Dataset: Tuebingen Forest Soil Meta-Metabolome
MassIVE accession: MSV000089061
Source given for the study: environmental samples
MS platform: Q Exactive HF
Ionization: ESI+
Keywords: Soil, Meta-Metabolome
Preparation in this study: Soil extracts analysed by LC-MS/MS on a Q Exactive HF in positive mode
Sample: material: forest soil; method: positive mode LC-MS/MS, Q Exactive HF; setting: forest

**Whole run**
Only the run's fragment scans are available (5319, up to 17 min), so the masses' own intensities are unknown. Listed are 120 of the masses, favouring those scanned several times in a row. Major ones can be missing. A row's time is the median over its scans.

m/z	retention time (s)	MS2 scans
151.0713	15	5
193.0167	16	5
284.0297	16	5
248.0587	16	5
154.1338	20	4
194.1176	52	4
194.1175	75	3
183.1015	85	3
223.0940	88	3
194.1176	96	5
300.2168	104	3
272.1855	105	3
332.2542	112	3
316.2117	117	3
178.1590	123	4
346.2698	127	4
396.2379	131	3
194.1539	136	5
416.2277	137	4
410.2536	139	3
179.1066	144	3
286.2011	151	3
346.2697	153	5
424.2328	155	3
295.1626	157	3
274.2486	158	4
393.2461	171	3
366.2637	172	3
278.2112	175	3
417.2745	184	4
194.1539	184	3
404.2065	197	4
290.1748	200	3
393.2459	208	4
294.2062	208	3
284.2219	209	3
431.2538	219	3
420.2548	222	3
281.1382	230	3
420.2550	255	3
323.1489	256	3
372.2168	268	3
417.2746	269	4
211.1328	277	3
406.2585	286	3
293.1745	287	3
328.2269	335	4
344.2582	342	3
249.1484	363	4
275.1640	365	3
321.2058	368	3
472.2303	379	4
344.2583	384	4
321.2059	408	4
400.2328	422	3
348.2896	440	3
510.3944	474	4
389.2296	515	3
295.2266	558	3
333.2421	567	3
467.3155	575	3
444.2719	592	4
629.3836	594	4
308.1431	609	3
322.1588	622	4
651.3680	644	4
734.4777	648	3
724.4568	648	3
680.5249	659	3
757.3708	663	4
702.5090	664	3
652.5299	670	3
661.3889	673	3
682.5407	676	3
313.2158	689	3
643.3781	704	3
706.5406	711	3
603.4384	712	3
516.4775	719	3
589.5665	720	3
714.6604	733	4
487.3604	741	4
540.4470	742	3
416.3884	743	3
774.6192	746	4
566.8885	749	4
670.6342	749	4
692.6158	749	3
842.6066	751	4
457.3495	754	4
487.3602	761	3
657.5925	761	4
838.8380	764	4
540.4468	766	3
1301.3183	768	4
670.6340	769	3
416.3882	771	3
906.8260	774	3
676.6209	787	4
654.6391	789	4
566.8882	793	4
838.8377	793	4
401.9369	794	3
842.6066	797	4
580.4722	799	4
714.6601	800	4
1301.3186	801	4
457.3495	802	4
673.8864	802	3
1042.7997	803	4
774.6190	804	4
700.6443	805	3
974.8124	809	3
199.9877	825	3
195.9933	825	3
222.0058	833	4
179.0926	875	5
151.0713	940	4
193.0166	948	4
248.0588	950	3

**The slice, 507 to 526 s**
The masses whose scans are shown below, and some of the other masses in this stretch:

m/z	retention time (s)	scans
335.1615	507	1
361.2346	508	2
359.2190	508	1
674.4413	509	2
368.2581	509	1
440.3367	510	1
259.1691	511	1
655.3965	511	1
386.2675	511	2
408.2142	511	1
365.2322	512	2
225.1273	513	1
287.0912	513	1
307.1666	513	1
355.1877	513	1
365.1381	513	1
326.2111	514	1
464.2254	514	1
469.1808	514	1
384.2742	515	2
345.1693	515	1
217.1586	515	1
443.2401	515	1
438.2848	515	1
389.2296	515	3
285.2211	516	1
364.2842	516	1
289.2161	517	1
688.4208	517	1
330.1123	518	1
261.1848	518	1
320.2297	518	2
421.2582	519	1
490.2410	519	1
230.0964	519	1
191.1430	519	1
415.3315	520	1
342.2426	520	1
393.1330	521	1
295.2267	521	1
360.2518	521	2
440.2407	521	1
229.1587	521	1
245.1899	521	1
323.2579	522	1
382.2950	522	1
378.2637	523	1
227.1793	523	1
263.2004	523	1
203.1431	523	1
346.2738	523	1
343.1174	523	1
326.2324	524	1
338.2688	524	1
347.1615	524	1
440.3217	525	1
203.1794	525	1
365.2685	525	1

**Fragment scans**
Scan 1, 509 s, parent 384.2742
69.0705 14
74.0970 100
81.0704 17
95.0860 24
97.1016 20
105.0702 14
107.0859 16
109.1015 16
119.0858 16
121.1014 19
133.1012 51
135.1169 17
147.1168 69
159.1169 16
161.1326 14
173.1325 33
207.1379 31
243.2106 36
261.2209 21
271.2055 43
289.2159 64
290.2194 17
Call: The ion is C21H38NO5+.
Peak formulas, by exact mass: 289.2159 = C19H29O2+; 271.2055 = C19H27O+; 261.2209 = C18H29O+ (C3H9NO4 lost); 243.2106 = C18H27+; 207.1379 = C13H19O2+ (C8H19NO3 lost); 161.1326 = C12H17+; 119.0858 = C9H11+; 109.1015 = C8H13+; 107.0859 = C8H11+; 105.0702 = C8H9+; 97.1016 = C7H13+; 95.0860 = C7H11+; 81.0704 = C6H9+; 69.0705 = C5H9+

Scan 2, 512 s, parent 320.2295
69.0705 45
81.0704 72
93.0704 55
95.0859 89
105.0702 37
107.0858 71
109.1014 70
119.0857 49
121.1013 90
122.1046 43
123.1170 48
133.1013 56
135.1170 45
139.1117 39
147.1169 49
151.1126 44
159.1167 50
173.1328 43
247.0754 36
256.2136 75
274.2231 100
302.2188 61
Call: Ion formula probably C20H31O3+. What was isolated is the M+1 isotope of that ion.

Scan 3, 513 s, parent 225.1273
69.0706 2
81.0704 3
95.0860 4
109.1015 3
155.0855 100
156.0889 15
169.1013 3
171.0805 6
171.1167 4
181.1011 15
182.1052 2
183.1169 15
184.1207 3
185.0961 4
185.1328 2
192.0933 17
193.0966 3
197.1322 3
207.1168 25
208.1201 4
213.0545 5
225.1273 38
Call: The ion is C16H17O+.
Peak formulas, by exact mass: 225.1273 = C16H17O+ (precursor); 207.1168 = C16H15+ (H2O lost); 192.0933 = C15H12+•; 183.1169 = C14H15+ (C2H2O lost); 181.1011 = C14H13+ (C2H4O lost); 171.0805 = C12H11O+ (C4H6 lost); 155.0855 = C12H11+ (C4H6O lost)

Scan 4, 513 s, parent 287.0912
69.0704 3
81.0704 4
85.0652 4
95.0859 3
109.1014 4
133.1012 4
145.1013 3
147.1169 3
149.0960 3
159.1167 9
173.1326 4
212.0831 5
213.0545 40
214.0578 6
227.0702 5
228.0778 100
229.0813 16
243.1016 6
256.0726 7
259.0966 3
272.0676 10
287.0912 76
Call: Ion C16H15O5+, likely [M+H]+ of C16H14O5; structure open.
Peak formulas, by exact mass: 287.0912 = C16H15O5+ (precursor); 243.1016 = C15H15O3+ (CO2 lost); 228.0778 = C14H12O3+•; 227.0702 = C14H11O3+ (C2H4O2 lost); 213.0545 = C13H9O3+ (C3H6O2 lost); 85.0652 = C5H9O+

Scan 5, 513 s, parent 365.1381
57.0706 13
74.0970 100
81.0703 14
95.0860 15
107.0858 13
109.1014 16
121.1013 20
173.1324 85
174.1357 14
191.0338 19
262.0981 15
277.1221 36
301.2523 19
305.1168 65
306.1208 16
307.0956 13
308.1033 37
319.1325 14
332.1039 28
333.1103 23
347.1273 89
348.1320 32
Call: Ion formula probably C22H21O5+.
Peak formulas, by exact mass: 347.1273 = C22H19O4+ (H2O lost); 332.1039 = C21H16O4+•; 319.1325 = C21H19O3+ (CH2O2 lost); 305.1168 = C20H17O3+ (C2H4O2 lost); 277.1221 = C19H17O2+ (C3H4O3 lost); 191.0338 = C10H7O4+ (C12H14O lost); 109.1014 = C8H13+; 107.0858 = C8H11+; 95.0860 = C7H11+; 81.0703 = C6H9+; 57.0706 = C4H9+

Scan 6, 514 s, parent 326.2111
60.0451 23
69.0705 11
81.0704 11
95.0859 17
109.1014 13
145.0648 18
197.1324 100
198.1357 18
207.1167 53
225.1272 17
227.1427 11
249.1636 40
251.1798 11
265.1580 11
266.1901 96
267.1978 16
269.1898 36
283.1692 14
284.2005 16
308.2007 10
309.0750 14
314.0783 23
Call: Ion C21H28NO2+, likely [M+H]+ of C21H27NO2; structure open.
Peak formulas, by exact mass: 308.2007 = C21H26NO+ (H2O lost); 284.2005 = C19H26NO+ (C2H2O lost); 283.1692 = C19H23O2+ (C2H5N lost); 269.1898 = C19H25O+ (C2H3NO lost); 267.1978 = C19H25N+•; 266.1901 = C19H24N+ (C2H4O2 lost); 251.1798 = C19H23+ (C2H5NO2 lost); 249.1636 = C19H21+ (C2H7NO2 lost); 227.1427 = C16H19O+ (C5H9NO lost); 225.1272 = C16H17O+ (C5H11NO lost); 207.1167 = C16H15+ (C5H13NO2 lost); 197.1324 = C15H17+ (C6H11NO2 lost); 145.0648 = C10H9O+ (C11H19NO lost); 109.1014 = C8H13+; 95.0859 = C7H11+; 81.0704 = C6H9+; 69.0705 = C5H9+; 60.0451 = C2H6NO+

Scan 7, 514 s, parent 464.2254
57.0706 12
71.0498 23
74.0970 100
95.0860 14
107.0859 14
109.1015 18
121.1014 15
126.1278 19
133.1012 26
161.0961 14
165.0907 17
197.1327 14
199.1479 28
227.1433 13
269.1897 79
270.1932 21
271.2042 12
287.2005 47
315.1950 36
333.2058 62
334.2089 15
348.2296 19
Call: Fragments with one fitting formula: 126.1278 C8H16N+, 109.1015 C8H13+, 107.0859 C8H11+, 95.0860 C7H11+, 74.0970 C4H12N+.

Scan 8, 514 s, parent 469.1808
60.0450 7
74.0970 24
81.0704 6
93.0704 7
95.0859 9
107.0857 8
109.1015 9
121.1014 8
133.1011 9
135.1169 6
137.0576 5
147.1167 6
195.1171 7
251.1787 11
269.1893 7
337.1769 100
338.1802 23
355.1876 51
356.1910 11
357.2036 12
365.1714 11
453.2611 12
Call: Fragments with one fitting formula: 109.1015 C8H13+, 107.0857 C8H11+, 95.0859 C7H11+, 93.0704 C7H9+, 81.0704 C6H9+, 74.0970 C4H12N+.

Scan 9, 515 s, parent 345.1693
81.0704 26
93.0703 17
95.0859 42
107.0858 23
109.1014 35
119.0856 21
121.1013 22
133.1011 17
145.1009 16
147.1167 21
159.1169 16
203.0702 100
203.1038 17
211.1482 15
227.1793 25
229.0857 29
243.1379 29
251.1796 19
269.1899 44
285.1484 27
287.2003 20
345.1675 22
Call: The ion is C20H25O5+.
Peak formulas, by exact mass: 345.1675 = C20H25O5+ (precursor); 285.1484 = C18H21O3+ (C2H4O2 lost); 243.1379 = C16H19O2+ (C4H6O3 lost); 229.0857 = C14H13O3+ (C6H12O2 lost); 227.1793 = C17H23+ (C3H2O5 lost); 211.1482 = C16H19+ (C4H6O5 lost); 203.0702 = C12H11O3+ (C8H14O2 lost); 119.0856 = C9H11+; 109.1014 = C8H13+; 107.0858 = C8H11+; 95.0859 = C7H11+; 93.0703 = C7H9+; 81.0704 = C6H9+

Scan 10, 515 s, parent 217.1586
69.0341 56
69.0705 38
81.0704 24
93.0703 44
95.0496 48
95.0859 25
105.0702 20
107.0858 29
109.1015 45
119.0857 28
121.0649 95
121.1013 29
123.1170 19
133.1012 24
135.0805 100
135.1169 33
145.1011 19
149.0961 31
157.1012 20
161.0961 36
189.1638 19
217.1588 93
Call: The ion is C15H21O+.
Peak formulas, by exact mass: 217.1588 = C15H21O+ (precursor); 189.1638 = C14H21+ (CO lost); 161.0961 = C11H13O+ (C4H8 lost); 157.1012 = C12H13+ (C3H8O lost); 135.0805 = C9H11O+ (C6H10 lost); 121.0649 = C8H9O+ (C7H12 lost); 119.0857 = C9H11+ (C6H10O lost); 109.1015 = C8H13+ (C7H8O lost); 107.0858 = C8H11+ (C7H10O lost); 105.0702 = C8H9+ (C7H12O lost); 95.0859 = C7H11+ (C8H10O lost); 95.0496 = C6H7O+ (C9H14 lost); 93.0703 = C7H9+ (C8H12O lost); 81.0704 = C6H9+ (C9H12O lost); 69.0705 = C5H9+ (C10H12O lost); 69.0341 = C4H5O+ (C11H16 lost)

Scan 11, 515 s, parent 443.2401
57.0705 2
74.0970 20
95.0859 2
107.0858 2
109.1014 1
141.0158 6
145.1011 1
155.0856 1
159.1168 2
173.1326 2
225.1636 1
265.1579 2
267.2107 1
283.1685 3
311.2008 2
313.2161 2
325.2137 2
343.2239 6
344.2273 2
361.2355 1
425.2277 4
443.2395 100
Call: Ion C24H36NaO6+, likely [M+Na]+ of C24H36O6; structure open.

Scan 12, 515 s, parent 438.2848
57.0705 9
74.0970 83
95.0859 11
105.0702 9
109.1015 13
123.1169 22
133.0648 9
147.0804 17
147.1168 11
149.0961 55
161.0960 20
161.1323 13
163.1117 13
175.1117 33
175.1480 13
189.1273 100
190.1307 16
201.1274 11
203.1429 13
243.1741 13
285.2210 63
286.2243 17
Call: Comes out with scan 11, and together they fit one molecule, C24H36O6, as [M+Na]+ there and [M+NH4]+ here. The ion is then C24H40NO6+.
Peak formulas, by exact mass: 285.2210 = C20H29O+ (C4H11NO5 lost); 243.1741 = C17H23O+ (C7H17NO5 lost); 203.1429 = C14H19O+; 201.1274 = C14H17O+; 189.1273 = C13H17O+; 175.1480 = C13H19+; 175.1117 = C12H15O+; 163.1117 = C11H15O+; 161.1323 = C12H17+; 161.0960 = C11H13O+; 147.0804 = C10H11O+; 133.0648 = C9H9O+; 109.1015 = C8H13+; 105.0702 = C8H9+; 95.0859 = C7H11+; 57.0705 = C4H9+

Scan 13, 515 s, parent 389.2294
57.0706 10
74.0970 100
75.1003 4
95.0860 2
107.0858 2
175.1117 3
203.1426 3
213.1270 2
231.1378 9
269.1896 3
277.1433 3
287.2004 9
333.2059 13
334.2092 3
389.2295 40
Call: The ion is C21H34NaO5+. Another ion of the same compound would help confirm this. Some main peaks are unassigned, so the spectrum may be mixed.

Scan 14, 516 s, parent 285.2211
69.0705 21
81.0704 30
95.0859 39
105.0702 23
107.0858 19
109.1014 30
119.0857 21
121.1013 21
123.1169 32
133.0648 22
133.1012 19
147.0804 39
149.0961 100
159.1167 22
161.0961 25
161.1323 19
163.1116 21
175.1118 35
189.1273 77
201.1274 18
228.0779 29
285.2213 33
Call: The ion is C20H29O+.
Peak formulas, by exact mass: 285.2213 = C20H29O+ (precursor); 201.1274 = C14H17O+ (C6H12 lost); 189.1273 = C13H17O+ (C7H12 lost); 175.1118 = C12H15O+ (C8H14 lost); 163.1116 = C11H15O+ (C9H14 lost); 161.1323 = C12H17+ (C8H12O lost); 161.0961 = C11H13O+ (C9H16 lost); 147.0804 = C10H11O+ (C10H18 lost); 133.0648 = C9H9O+ (C11H20 lost); 119.0857 = C9H11+ (C11H18O lost); 109.1014 = C8H13+ (C12H16O lost); 107.0858 = C8H11+ (C12H18O lost); 105.0702 = C8H9+ (C12H20O lost); 95.0859 = C7H11+ (C13H18O lost); 81.0704 = C6H9+; 69.0705 = C5H9+

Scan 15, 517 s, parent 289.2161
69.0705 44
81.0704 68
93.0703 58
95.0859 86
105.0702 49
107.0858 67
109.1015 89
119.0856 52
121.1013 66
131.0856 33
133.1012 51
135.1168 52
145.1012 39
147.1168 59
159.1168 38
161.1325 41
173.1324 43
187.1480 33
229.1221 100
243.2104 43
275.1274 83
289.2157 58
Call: The ion is C19H29O2+. This scan alone may not settle the call.
Peak formulas, by exact mass: 289.2157 = C19H29O2+ (precursor); 243.2104 = C18H27+ (CH2O2 lost); 187.1480 = C14H19+ (C5H10O2 lost); 161.1325 = C12H17+ (C7H12O2 lost); 119.0856 = C9H11+ (C10H18O2 lost); 109.1015 = C8H13+ (C11H16O2 lost); 107.0858 = C8H11+ (C11H18O2 lost); 105.0702 = C8H9+ (C11H20O2 lost); 95.0859 = C7H11+ (C12H18O2 lost); 93.0703 = C7H9+ (C12H20O2 lost); 81.0704 = C6H9+; 69.0705 = C5H9+

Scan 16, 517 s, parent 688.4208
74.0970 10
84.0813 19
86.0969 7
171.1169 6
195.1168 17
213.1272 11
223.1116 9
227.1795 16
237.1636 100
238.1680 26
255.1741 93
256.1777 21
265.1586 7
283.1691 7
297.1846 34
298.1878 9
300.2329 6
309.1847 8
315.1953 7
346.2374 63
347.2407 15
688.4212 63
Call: Fragments with one fitting formula: 171.1169 C13H15+, 86.0969 C5H12N+, 84.0813 C5H10N+, 74.0970 C4H12N+.

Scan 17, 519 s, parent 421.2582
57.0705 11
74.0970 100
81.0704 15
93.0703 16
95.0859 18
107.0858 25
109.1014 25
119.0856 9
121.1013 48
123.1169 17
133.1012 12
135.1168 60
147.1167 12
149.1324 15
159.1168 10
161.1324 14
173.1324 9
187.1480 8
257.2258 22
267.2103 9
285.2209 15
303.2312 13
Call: Comes out with scan 11, and together they fit one molecule, C24H36O6, as [M+Na]+ there and [M+H]+ here. The ion is then C24H37O6+.
Peak formulas, by exact mass: 285.2209 = C20H29O+ (C4H8O5 lost); 267.2103 = C20H27+ (C4H10O6 lost); 257.2258 = C19H29+ (C5H8O6 lost); 187.1480 = C14H19+; 161.1324 = C12H17+; 149.1324 = C11H17+; 119.0856 = C9H11+; 109.1014 = C8H13+; 107.0858 = C8H11+; 95.0859 = C7H11+; 93.0703 = C7H9+; 81.0704 = C6H9+; 57.0705 = C4H9+

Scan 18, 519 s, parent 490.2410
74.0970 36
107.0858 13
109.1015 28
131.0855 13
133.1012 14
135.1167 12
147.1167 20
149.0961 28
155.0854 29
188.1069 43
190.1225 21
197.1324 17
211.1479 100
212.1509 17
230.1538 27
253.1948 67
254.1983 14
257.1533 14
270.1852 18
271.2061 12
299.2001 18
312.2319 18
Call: Fragments with one fitting formula: 155.0854 C12H11+, 109.1015 C8H13+, 107.0858 C8H11+, 74.0970 C4H12N+.

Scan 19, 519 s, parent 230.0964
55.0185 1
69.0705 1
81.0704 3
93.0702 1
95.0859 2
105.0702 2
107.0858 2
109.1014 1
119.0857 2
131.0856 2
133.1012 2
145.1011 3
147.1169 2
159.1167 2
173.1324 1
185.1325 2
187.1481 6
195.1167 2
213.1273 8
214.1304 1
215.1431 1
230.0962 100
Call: Fragments with one fitting formula: 109.1014 C8H13+, 107.0858 C8H11+, 105.0702 C8H9+, 95.0859 C7H11+, 93.0702 C7H9+, 81.0704 C6H9+.

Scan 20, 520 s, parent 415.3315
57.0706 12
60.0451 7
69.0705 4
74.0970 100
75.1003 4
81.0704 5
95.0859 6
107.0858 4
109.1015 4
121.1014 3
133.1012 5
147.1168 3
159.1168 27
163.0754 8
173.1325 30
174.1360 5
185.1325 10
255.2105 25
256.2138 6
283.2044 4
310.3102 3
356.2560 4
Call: Ion formula probably C26H43N2O2+.
Peak formulas, by exact mass: 255.2105 = C19H27+ (C7H16N2O2 lost); 185.1325 = C14H17+; 163.0754 = C10H11O2+; 95.0859 = C7H11+; 81.0704 = C6H9+; 74.0970 = C4H12N+; 60.0451 = C2H6NO+; 57.0706 = C4H9+

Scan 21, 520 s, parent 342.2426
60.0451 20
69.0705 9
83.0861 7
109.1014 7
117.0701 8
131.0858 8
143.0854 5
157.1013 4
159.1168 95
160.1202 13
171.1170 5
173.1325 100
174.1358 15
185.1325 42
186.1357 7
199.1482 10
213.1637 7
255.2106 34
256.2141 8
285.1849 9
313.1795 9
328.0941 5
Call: Ion C22H32NO2+, likely [M+H]+ of C22H31NO2; structure open. Class: Prenol lipids.
Peak formulas, by exact mass: 285.1849 = C19H25O2+ (C3H7N lost); 255.2106 = C19H27+ (C3H5NO2 lost); 213.1637 = C16H21+ (C6H11NO2 lost); 199.1482 = C15H19+ (C7H13NO2 lost); 185.1325 = C14H17+ (C8H15NO2 lost); 171.1170 = C13H15+ (C9H17NO2 lost); 157.1013 = C12H13+ (C10H19NO2 lost); 143.0854 = C11H11+ (C11H21NO2 lost); 117.0701 = C9H9+; 109.1014 = C8H13+; 83.0861 = C6H11+; 69.0705 = C5H9+; 60.0451 = C2H6NO+
Chance of each structure for C22H31NO2 [M+H]+: CC(=O)NC(=O)C1(C)CCCC2(C)c3ccc(C(C)C)cc3CCC12 (in silico) 12%; something else 88%

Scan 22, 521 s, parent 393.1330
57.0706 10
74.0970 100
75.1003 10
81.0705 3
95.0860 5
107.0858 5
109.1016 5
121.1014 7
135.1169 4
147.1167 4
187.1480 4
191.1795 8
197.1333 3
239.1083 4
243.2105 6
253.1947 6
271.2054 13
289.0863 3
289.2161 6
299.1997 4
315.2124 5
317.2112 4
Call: Fragments with one fitting formula: 109.1016 C8H13+.

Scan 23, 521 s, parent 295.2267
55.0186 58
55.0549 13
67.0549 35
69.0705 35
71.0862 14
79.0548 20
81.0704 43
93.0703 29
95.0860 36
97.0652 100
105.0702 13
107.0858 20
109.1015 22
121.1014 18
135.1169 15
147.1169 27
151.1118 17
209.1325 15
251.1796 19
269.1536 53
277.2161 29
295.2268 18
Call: Ion C18H31O3+, likely [M+H]+ of C18H30O3; structure open.
Peak formulas, by exact mass: 295.2268 = C18H31O3+ (precursor); 277.2161 = C18H29O2+ (H2O lost); 151.1118 = C10H15O+ (C8H16O2 lost); 109.1015 = C8H13+ (C10H18O3 lost); 107.0858 = C8H11+ (C10H20O3 lost); 105.0702 = C8H9+ (C10H22O3 lost); 97.0652 = C6H9O+ (C12H22O2 lost); 95.0860 = C7H11+; 93.0703 = C7H9+; 81.0704 = C6H9+; 79.0548 = C6H7+; 71.0862 = C5H11+; 69.0705 = C5H9+; 67.0549 = C5H7+; 55.0549 = C4H7+; 55.0186 = C3H3O+

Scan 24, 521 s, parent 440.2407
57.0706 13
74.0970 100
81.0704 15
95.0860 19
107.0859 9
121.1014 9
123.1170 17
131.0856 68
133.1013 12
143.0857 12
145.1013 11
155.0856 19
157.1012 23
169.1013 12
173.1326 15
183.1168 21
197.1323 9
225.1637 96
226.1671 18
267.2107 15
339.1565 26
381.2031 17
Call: Fragments with one fitting formula: 169.1013 C13H13+, 157.1012 C12H13+, 155.0856 C12H11+, 143.0857 C11H11+, 107.0859 C8H11+, 95.0860 C7H11+, 81.0704 C6H9+.

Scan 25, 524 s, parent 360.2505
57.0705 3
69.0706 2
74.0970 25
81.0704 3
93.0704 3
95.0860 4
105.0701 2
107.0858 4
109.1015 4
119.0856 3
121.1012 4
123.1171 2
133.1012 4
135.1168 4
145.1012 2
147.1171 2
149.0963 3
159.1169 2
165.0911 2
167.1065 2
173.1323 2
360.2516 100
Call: Ion formula probably C20H35NNaO3+. Another ion of the same compound would help confirm this.
Peak formulas, by exact mass: 360.2516 = C20H35NNaO3+ (precursor); 167.1065 = C10H15O2+ (C10H20NNaO lost); 165.0911 = C10H13O2+ (C10H22NNaO lost); 119.0856 = C9H11+; 109.1015 = C8H13+; 107.0858 = C8H11+; 105.0701 = C8H9+; 95.0860 = C7H11+; 93.0704 = C7H9+; 81.0704 = C6H9+; 74.0970 = C4H12N+; 69.0706 = C5H9+; 57.0705 = C4H9+

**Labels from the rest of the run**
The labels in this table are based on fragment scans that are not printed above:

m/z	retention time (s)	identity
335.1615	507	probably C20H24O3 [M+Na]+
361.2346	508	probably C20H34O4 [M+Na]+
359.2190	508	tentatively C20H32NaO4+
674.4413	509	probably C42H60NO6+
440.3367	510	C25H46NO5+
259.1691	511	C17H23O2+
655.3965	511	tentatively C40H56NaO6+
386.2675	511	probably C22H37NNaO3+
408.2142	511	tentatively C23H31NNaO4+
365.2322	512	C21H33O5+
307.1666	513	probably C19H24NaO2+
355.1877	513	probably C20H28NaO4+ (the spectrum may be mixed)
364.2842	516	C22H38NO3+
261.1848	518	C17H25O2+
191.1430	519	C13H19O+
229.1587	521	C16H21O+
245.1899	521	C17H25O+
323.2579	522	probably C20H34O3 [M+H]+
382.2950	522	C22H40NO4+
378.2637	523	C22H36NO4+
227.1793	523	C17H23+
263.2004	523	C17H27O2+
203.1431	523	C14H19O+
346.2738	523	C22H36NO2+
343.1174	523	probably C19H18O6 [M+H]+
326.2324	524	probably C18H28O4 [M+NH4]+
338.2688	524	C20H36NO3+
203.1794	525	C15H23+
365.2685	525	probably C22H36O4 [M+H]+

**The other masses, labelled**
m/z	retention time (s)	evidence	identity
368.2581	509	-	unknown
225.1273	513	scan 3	C16H17O+
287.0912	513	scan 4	probably C16H14O5 [M+H]+
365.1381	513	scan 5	tentatively C22H21O5+
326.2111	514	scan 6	probably C21H27NO2 [M+H]+
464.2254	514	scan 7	unknown
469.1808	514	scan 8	unknown
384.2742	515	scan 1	C21H38NO5+
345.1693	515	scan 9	C20H25O5+
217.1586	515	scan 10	C15H21O+
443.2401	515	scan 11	probably C24H36O6 [M+Na]+
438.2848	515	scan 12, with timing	probably [M+NH4]+ of the molecule that gives 443.2401 (C24H36O6)
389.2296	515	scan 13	probably C21H34NaO5+ (the spectrum may be mixed)
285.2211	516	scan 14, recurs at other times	C20H29O+ (perhaps background, or a peak's tail)
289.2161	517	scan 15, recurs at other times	probably C19H29O2+ (perhaps background, or a peak's tail)
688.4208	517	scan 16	unknown
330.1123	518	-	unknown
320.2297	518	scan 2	perhaps an isotope peak of C20H31O3+
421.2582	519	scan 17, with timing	probably [M+H]+ of the molecule that gives 443.2401 (C24H36O6)
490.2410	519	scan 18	unknown
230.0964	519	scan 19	unknown
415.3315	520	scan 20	tentatively C26H43N2O2+
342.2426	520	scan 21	probably C22H31NO2 [M+H]+
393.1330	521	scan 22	unknown
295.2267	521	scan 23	probably C18H30O3 [M+H]+
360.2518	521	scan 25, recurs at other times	tentatively C20H35NNaO3+ (perhaps background, or a peak's tail)
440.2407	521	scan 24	unknown
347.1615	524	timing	probably [M+K]+ of the molecule that gives 326.2324 (C18H28O4)
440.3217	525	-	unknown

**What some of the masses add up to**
- At 515 s, 3 masses probably come from one molecule, C24H36O6: 443.2401 [M+Na]+, 421.2582 [M+H]+ and 438.2848 [M+NH4]+.
- At 524 s, 2 masses probably come from one molecule, C18H28O4: 326.2324 [M+NH4]+ and 347.1615 [M+K]+.